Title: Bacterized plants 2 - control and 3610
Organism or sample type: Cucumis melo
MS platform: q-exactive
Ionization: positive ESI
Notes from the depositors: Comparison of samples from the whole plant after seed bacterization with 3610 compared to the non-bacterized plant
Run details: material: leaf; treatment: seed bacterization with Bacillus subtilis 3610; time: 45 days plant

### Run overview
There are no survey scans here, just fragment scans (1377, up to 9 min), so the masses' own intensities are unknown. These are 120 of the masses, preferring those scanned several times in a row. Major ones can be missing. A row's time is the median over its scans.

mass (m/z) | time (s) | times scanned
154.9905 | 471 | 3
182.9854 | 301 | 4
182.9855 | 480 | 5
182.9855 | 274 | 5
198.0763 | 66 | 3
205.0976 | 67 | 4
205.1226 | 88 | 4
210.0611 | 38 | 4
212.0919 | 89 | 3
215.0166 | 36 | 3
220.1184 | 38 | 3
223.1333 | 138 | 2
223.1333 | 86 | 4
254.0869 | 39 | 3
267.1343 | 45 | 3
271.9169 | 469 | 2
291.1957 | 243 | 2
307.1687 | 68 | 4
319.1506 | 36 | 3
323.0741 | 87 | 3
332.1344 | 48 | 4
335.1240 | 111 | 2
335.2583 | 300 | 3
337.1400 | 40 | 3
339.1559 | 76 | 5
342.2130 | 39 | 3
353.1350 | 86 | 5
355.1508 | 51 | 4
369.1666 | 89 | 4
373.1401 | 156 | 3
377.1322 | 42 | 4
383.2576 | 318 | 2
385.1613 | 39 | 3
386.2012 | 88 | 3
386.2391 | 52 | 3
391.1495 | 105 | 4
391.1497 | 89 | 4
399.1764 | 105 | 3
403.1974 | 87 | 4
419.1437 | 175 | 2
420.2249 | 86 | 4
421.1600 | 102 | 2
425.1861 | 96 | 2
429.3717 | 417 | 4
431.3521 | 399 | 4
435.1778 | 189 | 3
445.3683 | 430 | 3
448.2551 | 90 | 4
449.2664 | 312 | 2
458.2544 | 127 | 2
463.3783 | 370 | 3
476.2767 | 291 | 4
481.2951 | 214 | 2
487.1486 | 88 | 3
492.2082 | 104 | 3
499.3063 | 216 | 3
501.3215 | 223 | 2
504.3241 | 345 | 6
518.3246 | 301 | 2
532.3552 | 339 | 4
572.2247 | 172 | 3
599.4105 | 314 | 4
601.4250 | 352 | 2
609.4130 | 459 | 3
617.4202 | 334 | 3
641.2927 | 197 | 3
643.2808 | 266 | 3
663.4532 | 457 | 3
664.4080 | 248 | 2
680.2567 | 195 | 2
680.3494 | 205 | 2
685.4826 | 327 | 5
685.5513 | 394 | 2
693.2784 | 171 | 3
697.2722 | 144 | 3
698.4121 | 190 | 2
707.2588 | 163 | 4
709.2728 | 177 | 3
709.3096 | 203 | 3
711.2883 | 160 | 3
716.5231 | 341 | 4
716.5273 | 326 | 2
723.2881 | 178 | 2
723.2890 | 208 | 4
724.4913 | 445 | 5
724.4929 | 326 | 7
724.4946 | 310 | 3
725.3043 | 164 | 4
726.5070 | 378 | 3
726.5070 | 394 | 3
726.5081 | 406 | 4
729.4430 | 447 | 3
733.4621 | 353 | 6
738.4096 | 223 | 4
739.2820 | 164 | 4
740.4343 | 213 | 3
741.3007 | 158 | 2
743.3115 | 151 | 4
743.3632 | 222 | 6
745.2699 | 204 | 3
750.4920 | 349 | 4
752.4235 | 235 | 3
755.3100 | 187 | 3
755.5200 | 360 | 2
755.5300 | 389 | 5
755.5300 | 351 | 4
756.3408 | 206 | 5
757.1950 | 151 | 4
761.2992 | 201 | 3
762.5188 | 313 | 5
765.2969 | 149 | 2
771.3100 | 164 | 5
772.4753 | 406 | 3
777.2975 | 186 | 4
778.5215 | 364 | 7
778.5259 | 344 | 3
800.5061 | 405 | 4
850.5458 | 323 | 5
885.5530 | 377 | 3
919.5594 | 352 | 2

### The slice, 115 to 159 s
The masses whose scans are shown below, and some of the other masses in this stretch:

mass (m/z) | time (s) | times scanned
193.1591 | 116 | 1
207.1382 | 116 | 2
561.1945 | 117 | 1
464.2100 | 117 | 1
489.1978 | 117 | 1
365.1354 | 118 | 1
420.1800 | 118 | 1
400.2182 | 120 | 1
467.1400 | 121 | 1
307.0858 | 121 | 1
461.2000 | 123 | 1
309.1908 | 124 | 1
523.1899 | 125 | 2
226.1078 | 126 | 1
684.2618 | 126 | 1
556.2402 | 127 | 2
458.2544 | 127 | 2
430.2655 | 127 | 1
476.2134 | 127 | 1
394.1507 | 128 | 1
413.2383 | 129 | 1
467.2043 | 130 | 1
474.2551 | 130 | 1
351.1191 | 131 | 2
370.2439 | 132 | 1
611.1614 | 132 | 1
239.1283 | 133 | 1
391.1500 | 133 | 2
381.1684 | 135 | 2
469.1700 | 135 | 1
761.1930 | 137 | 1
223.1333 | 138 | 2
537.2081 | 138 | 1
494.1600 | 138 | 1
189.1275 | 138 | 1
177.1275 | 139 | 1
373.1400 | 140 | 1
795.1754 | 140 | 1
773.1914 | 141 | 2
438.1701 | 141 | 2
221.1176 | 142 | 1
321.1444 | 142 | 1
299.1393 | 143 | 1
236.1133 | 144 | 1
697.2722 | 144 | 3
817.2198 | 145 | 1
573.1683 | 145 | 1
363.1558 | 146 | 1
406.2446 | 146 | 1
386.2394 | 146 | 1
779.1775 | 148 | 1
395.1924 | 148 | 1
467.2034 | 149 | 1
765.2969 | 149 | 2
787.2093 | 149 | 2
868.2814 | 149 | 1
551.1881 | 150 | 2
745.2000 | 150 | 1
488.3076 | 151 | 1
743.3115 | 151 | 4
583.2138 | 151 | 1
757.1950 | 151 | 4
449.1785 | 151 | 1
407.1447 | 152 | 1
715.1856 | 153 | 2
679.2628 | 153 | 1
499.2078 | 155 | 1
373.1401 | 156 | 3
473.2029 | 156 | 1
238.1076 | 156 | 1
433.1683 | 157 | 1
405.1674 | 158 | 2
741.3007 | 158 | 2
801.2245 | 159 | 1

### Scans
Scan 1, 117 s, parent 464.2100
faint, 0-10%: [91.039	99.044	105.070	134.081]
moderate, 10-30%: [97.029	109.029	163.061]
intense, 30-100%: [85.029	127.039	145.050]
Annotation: By mass alone: 163.061 C6H11O5+, 145.050 C6H9O4+, 134.081 C5H12NO3+, 127.039 C6H7O3+, 109.029 C6H5O2+, 105.070 C8H9+, 97.029 C5H5O2+, 91.039 C3H7O3+, 85.029 C4H5O2+. Tentative formulas, best first: C24H34NO6S+ 0.41.

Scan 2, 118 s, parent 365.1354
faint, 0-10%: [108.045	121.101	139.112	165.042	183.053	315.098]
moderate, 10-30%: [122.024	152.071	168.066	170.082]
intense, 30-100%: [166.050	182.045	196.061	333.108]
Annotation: By mass alone: 170.082 C8H12NO3+, 168.066 C8H10NO3+, 152.071 C8H10NO2+, 139.112 C9H15O+, 121.101 C9H13+, 108.045 C6H6NO+. Tentative formulas, best first: C17H21N2O7+ 0.28.

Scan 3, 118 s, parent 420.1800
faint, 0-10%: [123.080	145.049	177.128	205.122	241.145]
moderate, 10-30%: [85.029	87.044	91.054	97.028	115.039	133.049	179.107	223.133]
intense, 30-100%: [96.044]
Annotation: By mass alone: 133.049 C5H9O4+, 123.080 C8H11O+, 115.039 C5H7O3+, 97.028 C5H5O2+, 96.044 C5H6NO+, 91.054 C7H7+, 87.044 C4H7O2+, 85.029 C4H5O2+. Tentative formulas, best first: C17H30N3O7S+ 0.28; C25H26NO5+ 0.10.

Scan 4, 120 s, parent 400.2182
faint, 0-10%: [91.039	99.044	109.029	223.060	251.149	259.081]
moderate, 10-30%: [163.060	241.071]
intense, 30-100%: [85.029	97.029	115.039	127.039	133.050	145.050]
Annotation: Ion C16H34NO10+, likely [M+NH4]+ of C16H30O10; structure open. (p = 1.00). Likely class: Fatty Acyls.
Peak formulas, by exact mass: 251.149 C11H23O6+; 163.060 C6H11O5+; 145.050 C6H9O4+; 133.050 C5H9O4+; 127.039 C6H7O3+; 115.039 C5H7O3+; 109.029 C6H5O2+; 99.044 C5H7O2+; 97.029 C5H5O2+; 91.039 C3H7O3+; 85.029 C4H5O2+
Structure candidates for C16H30O10 [M+NH4]+, most likely first: CC(C)CCOC1OC(COC2OCC(O)C(O)C2O)C(O)C(O)C1O 13%; CCCCCOC1OC(COC2OCC(O)C(O)C2O)C(O)C(O)C1O (in silico) 7%; none of these 80%

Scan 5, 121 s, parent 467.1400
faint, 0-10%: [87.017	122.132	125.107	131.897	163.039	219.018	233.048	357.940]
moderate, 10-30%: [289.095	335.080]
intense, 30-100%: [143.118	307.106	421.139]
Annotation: Reads as metal adduct ion. (p = 0.72)

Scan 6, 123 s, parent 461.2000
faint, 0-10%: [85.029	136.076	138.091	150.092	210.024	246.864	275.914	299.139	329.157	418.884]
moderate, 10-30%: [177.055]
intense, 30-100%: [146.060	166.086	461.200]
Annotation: Ion formula C19H34NaO11+; adduct and structure open. Another ion of the same compound would help confirm this.

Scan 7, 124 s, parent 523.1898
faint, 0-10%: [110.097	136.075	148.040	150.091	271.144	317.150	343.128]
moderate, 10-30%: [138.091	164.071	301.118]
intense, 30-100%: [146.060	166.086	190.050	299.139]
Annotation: By mass alone: 166.086 C9H12NO2+, 150.091 C9H12NO+, 138.091 C8H12NO+, 136.075 C8H10NO+, 110.097 C7H12N+. Tentative formulas, best first: C28H31N2O6S+ 0.22.

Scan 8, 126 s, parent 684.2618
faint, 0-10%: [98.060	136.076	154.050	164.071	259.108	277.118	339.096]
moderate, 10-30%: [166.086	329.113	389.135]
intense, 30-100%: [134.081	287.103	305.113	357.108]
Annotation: By mass alone: 166.086 C9H12NO2+, 136.076 C8H10NO+, 134.081 C5H12NO3+, 98.060 C5H8NO+.

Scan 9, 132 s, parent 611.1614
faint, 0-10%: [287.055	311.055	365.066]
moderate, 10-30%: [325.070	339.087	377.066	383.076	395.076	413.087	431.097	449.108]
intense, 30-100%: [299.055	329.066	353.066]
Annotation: Ion formula C27H31O16+; adduct and structure open. (p = 1.00). Likely class: Flavonoids.
Peak formulas, by exact mass: 449.108 C21H21O11+; 431.097 C21H19O10+; 413.087 C21H17O9+; 383.076 C20H15O8+; 353.066 C19H13O7+; 339.087 C19H15O6+; 329.066 C17H13O7+; 325.070 C18H13O6+; 311.055 C17H11O6+; 299.055 C16H11O6+; 287.055 C15H11O6+

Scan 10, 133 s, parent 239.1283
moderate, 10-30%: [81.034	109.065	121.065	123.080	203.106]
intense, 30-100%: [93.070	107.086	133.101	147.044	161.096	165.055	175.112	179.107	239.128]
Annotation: Ion C13H19O4+, likely [M+H]+ of C13H18O4; structure open. (p = 0.76).
Peak formulas, by exact mass: 239.128 C13H19O4+ (precursor); 203.106 C13H15O2+ (2 H2O lost); 179.107 C11H15O2+ (C2H4O2 lost); 175.112 C12H15O+ (CH2O2 + H2O lost); 165.055 C9H9O3+ (C4H10O lost); 161.096 C11H13O+ (C2H6O3 lost); 133.101 C10H13+; 123.080 C8H11O+; 121.065 C8H9O+; 109.065 C7H9O+; 107.086 C8H11+; 93.070 C7H9+; 81.034 C5H5O+

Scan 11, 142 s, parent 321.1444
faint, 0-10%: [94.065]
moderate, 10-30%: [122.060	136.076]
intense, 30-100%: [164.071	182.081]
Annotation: Ion formula C16H21N2O5+; adduct and structure open. (p = 0.98).
Peak formulas, by exact mass: 182.081 C9H12NO3+; 164.071 C9H10NO2+; 136.076 C8H10NO+; 122.060 C7H8NO+

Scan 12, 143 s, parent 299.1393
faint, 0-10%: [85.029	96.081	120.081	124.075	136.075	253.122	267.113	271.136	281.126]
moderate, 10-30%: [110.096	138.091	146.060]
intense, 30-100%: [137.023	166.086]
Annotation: Ion formula C17H19N2O3+; adduct and structure open. (p = 0.95).
Peak formulas, by exact mass: 267.113 C16H15N2O2+ (CH4O lost); 166.086 C9H12NO2+; 146.060 C9H8NO+; 138.091 C8H12NO+; 137.023 C7H5O3+; 110.096 C7H12N+; 96.081 C6H10N+

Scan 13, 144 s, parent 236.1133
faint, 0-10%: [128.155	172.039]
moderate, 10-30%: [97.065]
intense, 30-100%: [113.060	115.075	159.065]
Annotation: Ion C9H18NO6+, likely [M+NH4]+ of C9H14O6; structure open. (p = 0.86).
Peak formulas, by exact mass: 159.065 C7H11O4+ (C2H7NO2 lost); 115.075 C6H11O2+; 113.060 C6H9O2+; 97.065 C6H9O+
Structure candidates for C9H14O6 [M+NH4]+, most likely first: triacetin, CC(=O)OCC(COC(C)=O)OC(C)=O 22%; none of these 78%

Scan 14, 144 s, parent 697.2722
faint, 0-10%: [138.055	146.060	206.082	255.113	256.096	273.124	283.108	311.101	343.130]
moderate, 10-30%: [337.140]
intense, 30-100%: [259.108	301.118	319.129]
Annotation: Tentative formulas, best first: C34H41N4O12+ 0.09.

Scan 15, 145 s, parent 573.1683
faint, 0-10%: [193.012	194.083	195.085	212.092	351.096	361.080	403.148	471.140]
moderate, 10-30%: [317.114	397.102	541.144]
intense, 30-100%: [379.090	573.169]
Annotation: Ion C25H30N2NaO12+, likely [M+Na]+ of C25H30N2O12; structure open. Another ion of the same compound would help confirm this. (p = 0.78).
Peak formulas, by exact mass: 573.169 C25H30N2NaO12+ (precursor); 541.144 C24H26N2NaO11+ (CH4O lost); 471.140 C23H23N2O9+; 403.148 C18H24N2NaO7+; 397.102 C18H18N2NaO7+; 379.090 C18H16N2NaO6+; 361.080 C18H14N2NaO5+; 351.096 C17H16N2NaO5+; 317.114 C16H17N2O5+; 212.092 C10H14NO4+; 193.012 C7H6NaO5+

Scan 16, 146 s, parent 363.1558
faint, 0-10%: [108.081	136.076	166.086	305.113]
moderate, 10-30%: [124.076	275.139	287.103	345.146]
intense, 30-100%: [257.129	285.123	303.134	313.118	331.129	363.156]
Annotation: Ion C18H23N2O6+, likely [M+H]+ of C18H22N2O6; structure open. (p = 0.94).
Peak formulas, by exact mass: 363.156 C18H23N2O6+ (precursor); 331.129 C17H19N2O5+ (CH4O lost); 313.118 C17H17N2O4+; 305.113 C15H17N2O5+ (C3H6O lost); 303.134 C16H19N2O4+ (C2H4O2 lost); 287.103 C15H15N2O4+ (C3H8O2 lost); 285.123 C16H17N2O3+ (C2H6O3 lost); 275.139 C15H19N2O3+ (C3H4O3 lost); 257.129 C15H17N2O2+; 166.086 C9H12NO2+; 136.076 C8H10NO+; 124.076 C7H10NO+; 108.081 C7H10N+

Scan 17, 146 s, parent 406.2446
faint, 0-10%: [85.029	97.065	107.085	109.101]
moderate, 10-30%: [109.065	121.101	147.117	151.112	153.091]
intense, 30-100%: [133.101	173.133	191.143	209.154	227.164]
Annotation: Ion C19H36NO8+, likely [M+NH4]+ of C19H32O8; structure open. (p = 0.98).
Peak formulas, by exact mass: 227.164 C13H23O3+; 209.154 C13H21O2+; 191.143 C13H19O+; 173.133 C13H17+; 153.091 C9H13O2+; 151.112 C10H15O+; 147.117 C11H15+; 133.101 C10H13+; 121.101 C9H13+; 109.101 C8H13+; 109.065 C7H9O+; 107.085 C8H11+; 97.065 C6H9O+; 85.029 C4H5O2+

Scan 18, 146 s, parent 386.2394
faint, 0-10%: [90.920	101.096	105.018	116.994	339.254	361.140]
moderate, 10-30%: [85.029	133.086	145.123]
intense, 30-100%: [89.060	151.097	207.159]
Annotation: Ion C16H36NO9+, likely [M+NH4]+ of C16H32O9; structure open. (p = 0.98). Likely class: Organooxygen compounds.
Peak formulas, by exact mass: 207.159 C10H23O4+; 151.097 C6H15O4+; 145.123 C8H17O2+; 133.086 C6H13O3+; 101.096 C6H13O+; 89.060 C4H9O2+; 85.029 C4H5O2+
Structure candidates for C16H32O9 [M+NH4]+, most likely first: CCCCOCCOCCOCCOC1OC(CO)C(O)C(O)C1O (in silico) 22%; none of these 78%

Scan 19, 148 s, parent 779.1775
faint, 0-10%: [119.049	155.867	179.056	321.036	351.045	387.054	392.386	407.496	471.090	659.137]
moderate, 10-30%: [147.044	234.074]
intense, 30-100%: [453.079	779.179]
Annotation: [M+Na]+ of C36H36O18: Isoorientin 2''-[p-coumaroyl-(->6)-glucoside], O=C(C=Cc1ccc(O)cc1)OCC1OC(OC2C(c3c(O)cc4oc(-c5ccc(O)c(O)c5)cc(=O)c4c3O)OC(CO)C(O)C2O)C(O)C(O)C1O, or an isomer much like it. (p = 0.92). Likely class: Flavonoids.
Peak formulas, by exact mass: 779.179 C36H36NaO18+ (precursor); 659.137 C32H28NaO14+; 471.090 C21H20NaO11+; 453.079 C21H18NaO10+; 387.054 C13H16NaO12+; 179.056 C6H11O6+; 147.044 C9H7O2+; 119.049 C8H7O+
Structure candidates for C36H36O18 [M+Na]+, most likely first: Isoorientin 2''-[p-coumaroyl-(->6)-glucoside], O=C(C=Cc1ccc(O)cc1)OCC1OC(OC2C(c3c(O)cc4oc(-c5ccc(O)c(O)c5)cc(=O)c4c3O)OC(CO)C(O)C2O)C(O)C(O)C1O 24%; none of these 76%

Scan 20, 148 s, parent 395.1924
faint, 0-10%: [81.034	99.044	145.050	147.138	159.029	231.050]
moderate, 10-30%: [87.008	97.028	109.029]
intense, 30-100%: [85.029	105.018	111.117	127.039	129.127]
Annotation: Ion C17H31O10+, likely [M+H]+ of C17H30O10; structure open. (p = 0.97). Likely class: Fatty Acyls.
Peak formulas, by exact mass: 159.029 C6H7O5+; 147.138 C8H19O2+; 145.050 C6H9O4+; 129.127 C8H17O+; 127.039 C6H7O3+; 111.117 C8H15+; 109.029 C6H5O2+; 105.018 C3H5O4+; 99.044 C5H7O2+; 97.028 C5H5O2+; 87.008 C3H3O3+; 85.029 C4H5O2+; 81.034 C5H5O+

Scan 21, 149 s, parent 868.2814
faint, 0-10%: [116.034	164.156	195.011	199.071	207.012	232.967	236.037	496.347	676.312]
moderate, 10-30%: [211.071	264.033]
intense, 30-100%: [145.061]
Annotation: By mass alone: 145.061 C5H9N2O3+, 116.034 C4H6NO3+.

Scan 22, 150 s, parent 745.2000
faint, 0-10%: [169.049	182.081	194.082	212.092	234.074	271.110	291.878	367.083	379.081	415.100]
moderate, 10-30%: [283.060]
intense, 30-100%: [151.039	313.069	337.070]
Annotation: Ion C35H37O18+, likely [M+H]+ of C35H36O18; structure open. (p = 0.95). Likely class: Flavonoids.
Peak formulas, by exact mass: 379.081 C21H15O7+; 337.070 C19H13O6+; 283.060 C16H11O5+; 169.049 C8H9O4+; 151.039 C8H7O3+
Structure candidates for C35H36O18 [M+H]+, most likely first: COc1cc(C(=O)OCC2OC(OC3C(c4c(O)cc5oc(-c6ccc(O)cc6)cc(=O)c5c4O)OC(CO)C(O)C3O)C(O)C(O)C2O)ccc1O (in silico) 10%; none of these 90%

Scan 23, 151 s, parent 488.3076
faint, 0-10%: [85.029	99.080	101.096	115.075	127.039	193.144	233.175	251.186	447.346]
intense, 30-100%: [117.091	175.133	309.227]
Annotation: Ion C21H46NO11+, likely [M+NH4]+ of C21H42O11; structure open. (p = 0.99).
Peak formulas, by exact mass: 309.227 C15H33O6+; 233.175 C12H25O4+; 193.144 C9H21O4+; 175.133 C9H19O3+; 117.091 C6H13O2+; 115.075 C6H11O2+; 99.080 C6H11O+; 85.029 C4H5O2+
Structure candidates for C21H42O11 [M+NH4]+, most likely first: CC(O)COC(C)COC(C)COC(C)COC(C)COC1OC(CO)C(O)C(O)C1O (in silico) 7%; CC(CO)OCC(C)OCC(C)OCC(C)OCC(C)OC1OC(CO)C(O)C(O)C1O (in silico) 6%; none of these 87%

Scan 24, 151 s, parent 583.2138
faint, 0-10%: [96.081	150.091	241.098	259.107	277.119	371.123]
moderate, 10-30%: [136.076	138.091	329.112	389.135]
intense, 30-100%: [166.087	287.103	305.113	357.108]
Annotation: Tentative formulas, best first: C18H39N4O15S+ 0.51. Under C18H39N4O15S+: peaks explained: 389.135 C11H25N4O9S+, 371.123 C11H23N4O8S+, 357.108 C10H21N4O8S+, 329.112 C9H21N4O7S+, 305.113 C7H21N4O7S+, 277.119 C14H17N2O4+, 241.098 C14H13N2O2+, 166.087 C9H12NO2+, 150.091 C9H12NO+, 138.091 C8H12NO+, 136.076 C8H10NO+.

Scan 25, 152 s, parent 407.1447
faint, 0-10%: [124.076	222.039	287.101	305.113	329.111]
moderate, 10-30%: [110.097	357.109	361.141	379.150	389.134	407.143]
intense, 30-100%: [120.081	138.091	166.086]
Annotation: Losses from the precursor: H2O to 389.134, CO to 379.150. Tentative formulas, best first: C19H23N2O8+ 0.84. The first would be C19H22N2O8 as [M+H]+. Under C19H23N2O8+: peaks explained: 389.134 C19H21N2O7+, 379.150 C18H23N2O7+, 357.109 C18H17N2O6+, 305.113 C15H17N2O5+, 222.039 C10H8NO5+, 166.086 C9H12NO2+, 138.091 C8H12NO+, 124.076 C7H10NO+, 120.081 C8H10N+, 110.097 C7H12N+.

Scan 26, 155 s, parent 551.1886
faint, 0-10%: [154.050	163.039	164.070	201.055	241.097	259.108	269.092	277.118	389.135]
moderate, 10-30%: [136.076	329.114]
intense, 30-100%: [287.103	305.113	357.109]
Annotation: Ion C25H31N2O12+, likely [M+H]+ of C25H30N2O12; structure open. (p = 0.86).
Peak formulas, by exact mass: 389.135 C19H21N2O7+; 357.109 C18H17N2O6+; 329.114 C17H17N2O5+; 305.113 C15H17N2O5+; 287.103 C15H15N2O4+; 277.118 C14H17N2O4+; 269.092 C15H13N2O3+; 259.108 C14H15N2O3+; 241.097 C14H13N2O2+; 201.055 C12H9O3+; 164.070 C9H10NO2+; 163.039 C9H7O3+; 154.050 C7H8NO3+; 136.076 C8H10NO+

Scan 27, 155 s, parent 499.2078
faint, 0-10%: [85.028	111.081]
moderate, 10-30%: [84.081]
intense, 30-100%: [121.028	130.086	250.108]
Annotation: Ion formula C26H31N2O8+; adduct and structure open. (p = 0.96).
Peak formulas, by exact mass: 250.108 C13H16NO4+; 130.086 C6H12NO2+; 121.028 C7H5O2+; 84.081 C5H10N+

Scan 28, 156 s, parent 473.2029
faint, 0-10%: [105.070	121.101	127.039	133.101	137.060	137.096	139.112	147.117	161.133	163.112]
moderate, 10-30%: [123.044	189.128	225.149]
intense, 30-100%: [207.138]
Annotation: Ion formula C22H33O11+; adduct and structure open. (p = 0.99).
Peak formulas, by exact mass: 225.149 C13H21O3+; 207.138 C13H19O2+; 189.128 C13H17O+; 161.133 C12H17+; 147.117 C11H15+; 139.112 C9H15O+; 137.096 C9H13O+; 137.060 C8H9O2+; 133.101 C10H13+; 127.039 C6H7O3+; 123.044 C7H7O2+

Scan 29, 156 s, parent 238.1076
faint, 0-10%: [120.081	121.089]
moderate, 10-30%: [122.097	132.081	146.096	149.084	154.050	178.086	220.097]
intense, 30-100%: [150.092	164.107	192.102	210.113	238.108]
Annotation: Ion C12H16NO4+, likely [M+H]+ of C12H15NO4; structure open. (p = 0.86).
Peak formulas, by exact mass: 238.108 C12H16NO4+ (precursor); 220.097 C12H14NO3+ (H2O lost); 210.113 C11H16NO3+ (CO lost); 192.102 C11H14NO2+ (CH2O2 lost); 178.086 C10H12NO2+ (C2H4O2 lost); 164.107 C10H14NO+ (C2H2O3 lost); 154.050 C7H8NO3+ (C5H8O lost); 150.092 C9H12NO+ (C3H4O3 lost); 149.084 C9H11NO+•; 146.096 C10H12N+ (C2H4O4 lost); 132.081 C9H10N+; 122.097 C8H12N+; 120.081 C8H10N+

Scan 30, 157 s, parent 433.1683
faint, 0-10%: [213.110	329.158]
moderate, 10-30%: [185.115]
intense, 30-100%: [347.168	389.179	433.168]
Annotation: Ion C17H30NaO11+, likely [M+Na]+ of C17H30O11; structure open. (p = 0.97).
Peak formulas, by exact mass: 433.168 C17H30NaO11+ (precursor); 389.179 C16H30NaO9+ (CO2 lost); 347.168 C14H28NaO8+ (C3H2O3 lost); 213.110 C9H18NaO4+; 185.115 C8H18NaO3+

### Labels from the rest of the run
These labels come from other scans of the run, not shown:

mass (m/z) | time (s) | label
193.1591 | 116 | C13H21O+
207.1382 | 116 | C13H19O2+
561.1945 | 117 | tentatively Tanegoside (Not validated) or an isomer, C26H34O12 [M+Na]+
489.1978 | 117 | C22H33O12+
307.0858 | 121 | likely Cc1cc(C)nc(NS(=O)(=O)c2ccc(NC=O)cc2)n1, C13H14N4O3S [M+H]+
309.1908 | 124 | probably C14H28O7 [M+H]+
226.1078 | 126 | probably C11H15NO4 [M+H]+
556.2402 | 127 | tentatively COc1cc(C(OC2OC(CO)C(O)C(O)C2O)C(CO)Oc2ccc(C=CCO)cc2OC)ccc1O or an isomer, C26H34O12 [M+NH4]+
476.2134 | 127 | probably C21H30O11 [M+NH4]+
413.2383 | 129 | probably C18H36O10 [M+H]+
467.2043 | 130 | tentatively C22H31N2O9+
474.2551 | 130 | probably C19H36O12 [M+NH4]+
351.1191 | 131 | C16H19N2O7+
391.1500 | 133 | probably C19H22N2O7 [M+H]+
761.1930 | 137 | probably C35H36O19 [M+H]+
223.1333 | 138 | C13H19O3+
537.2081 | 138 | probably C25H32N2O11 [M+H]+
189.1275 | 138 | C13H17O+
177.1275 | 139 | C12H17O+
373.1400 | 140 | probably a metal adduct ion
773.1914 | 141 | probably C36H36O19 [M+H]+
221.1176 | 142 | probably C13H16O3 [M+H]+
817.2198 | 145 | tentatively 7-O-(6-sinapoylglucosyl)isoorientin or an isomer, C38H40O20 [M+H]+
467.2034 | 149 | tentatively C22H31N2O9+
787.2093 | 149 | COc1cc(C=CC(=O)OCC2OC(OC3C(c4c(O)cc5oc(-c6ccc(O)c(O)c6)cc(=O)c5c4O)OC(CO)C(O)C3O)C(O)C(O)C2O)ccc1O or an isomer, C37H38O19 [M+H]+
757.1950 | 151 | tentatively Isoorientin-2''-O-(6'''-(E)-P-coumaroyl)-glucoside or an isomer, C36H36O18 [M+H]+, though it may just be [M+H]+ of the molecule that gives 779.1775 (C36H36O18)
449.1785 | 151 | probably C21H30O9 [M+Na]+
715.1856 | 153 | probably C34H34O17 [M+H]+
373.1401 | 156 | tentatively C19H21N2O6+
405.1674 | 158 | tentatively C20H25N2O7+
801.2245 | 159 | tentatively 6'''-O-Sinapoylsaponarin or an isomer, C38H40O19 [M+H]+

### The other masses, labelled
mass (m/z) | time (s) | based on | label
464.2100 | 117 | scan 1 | unassigned
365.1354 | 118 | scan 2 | unassigned
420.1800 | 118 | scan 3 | unassigned
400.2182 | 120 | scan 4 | probably C16H30O10 [M+NH4]+
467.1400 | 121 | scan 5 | probably a metal adduct ion
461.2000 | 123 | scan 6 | probably C19H34NaO11+
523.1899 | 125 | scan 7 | unassigned
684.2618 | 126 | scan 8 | unassigned
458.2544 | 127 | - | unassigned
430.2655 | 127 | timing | probably [M+NH4]+ of the molecule that gives 413.2383 (C18H36O10)
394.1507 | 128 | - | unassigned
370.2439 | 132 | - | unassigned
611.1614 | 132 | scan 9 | C27H31O16+
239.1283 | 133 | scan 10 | probably C13H18O4 [M+H]+
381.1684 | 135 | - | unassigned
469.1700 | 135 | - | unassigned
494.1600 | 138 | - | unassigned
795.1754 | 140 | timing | probably [M+Na]+ of the molecule that gives 773.1914 (C36H36O19)
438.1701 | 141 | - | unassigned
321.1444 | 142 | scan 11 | C16H21N2O5+
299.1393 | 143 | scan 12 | C17H19N2O3+
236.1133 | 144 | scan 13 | probably C9H14O6 [M+NH4]+
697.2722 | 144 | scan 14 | unassigned
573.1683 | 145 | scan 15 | probably C25H30N2O12 [M+Na]+
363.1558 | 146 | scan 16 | probably C18H22N2O6 [M+H]+
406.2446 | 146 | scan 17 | probably C19H32O8 [M+NH4]+
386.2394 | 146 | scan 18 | probably C16H32O9 [M+NH4]+
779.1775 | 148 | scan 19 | Isoorientin 2''-[p-coumaroyl-(->6)-glucoside] or an isomer, C36H36O18 [M+Na]+
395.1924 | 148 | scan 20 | probably C17H30O10 [M+H]+
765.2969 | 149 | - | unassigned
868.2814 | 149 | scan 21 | unassigned
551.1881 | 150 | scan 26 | probably C25H30N2O12 [M+H]+
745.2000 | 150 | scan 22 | probably C35H36O18 [M+H]+
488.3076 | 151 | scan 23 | probably C21H42O11 [M+NH4]+
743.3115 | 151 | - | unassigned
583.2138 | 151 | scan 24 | unassigned
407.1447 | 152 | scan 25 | unassigned
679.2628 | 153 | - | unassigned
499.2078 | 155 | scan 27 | C26H31N2O8+
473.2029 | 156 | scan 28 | C22H33O11+
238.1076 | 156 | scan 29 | probably C12H15NO4 [M+H]+
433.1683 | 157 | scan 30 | probably C17H30O11 [M+Na]+
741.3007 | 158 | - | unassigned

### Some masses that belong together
- At 129 s, 2 masses probably come from one molecule, C18H36O10: 413.2383 [M+H]+ and 430.2655 [M+NH4]+.
- At 141 s, 2 masses probably come from one molecule, C36H36O19: 773.1914 [M+H]+ and 795.1754 [M+Na]+.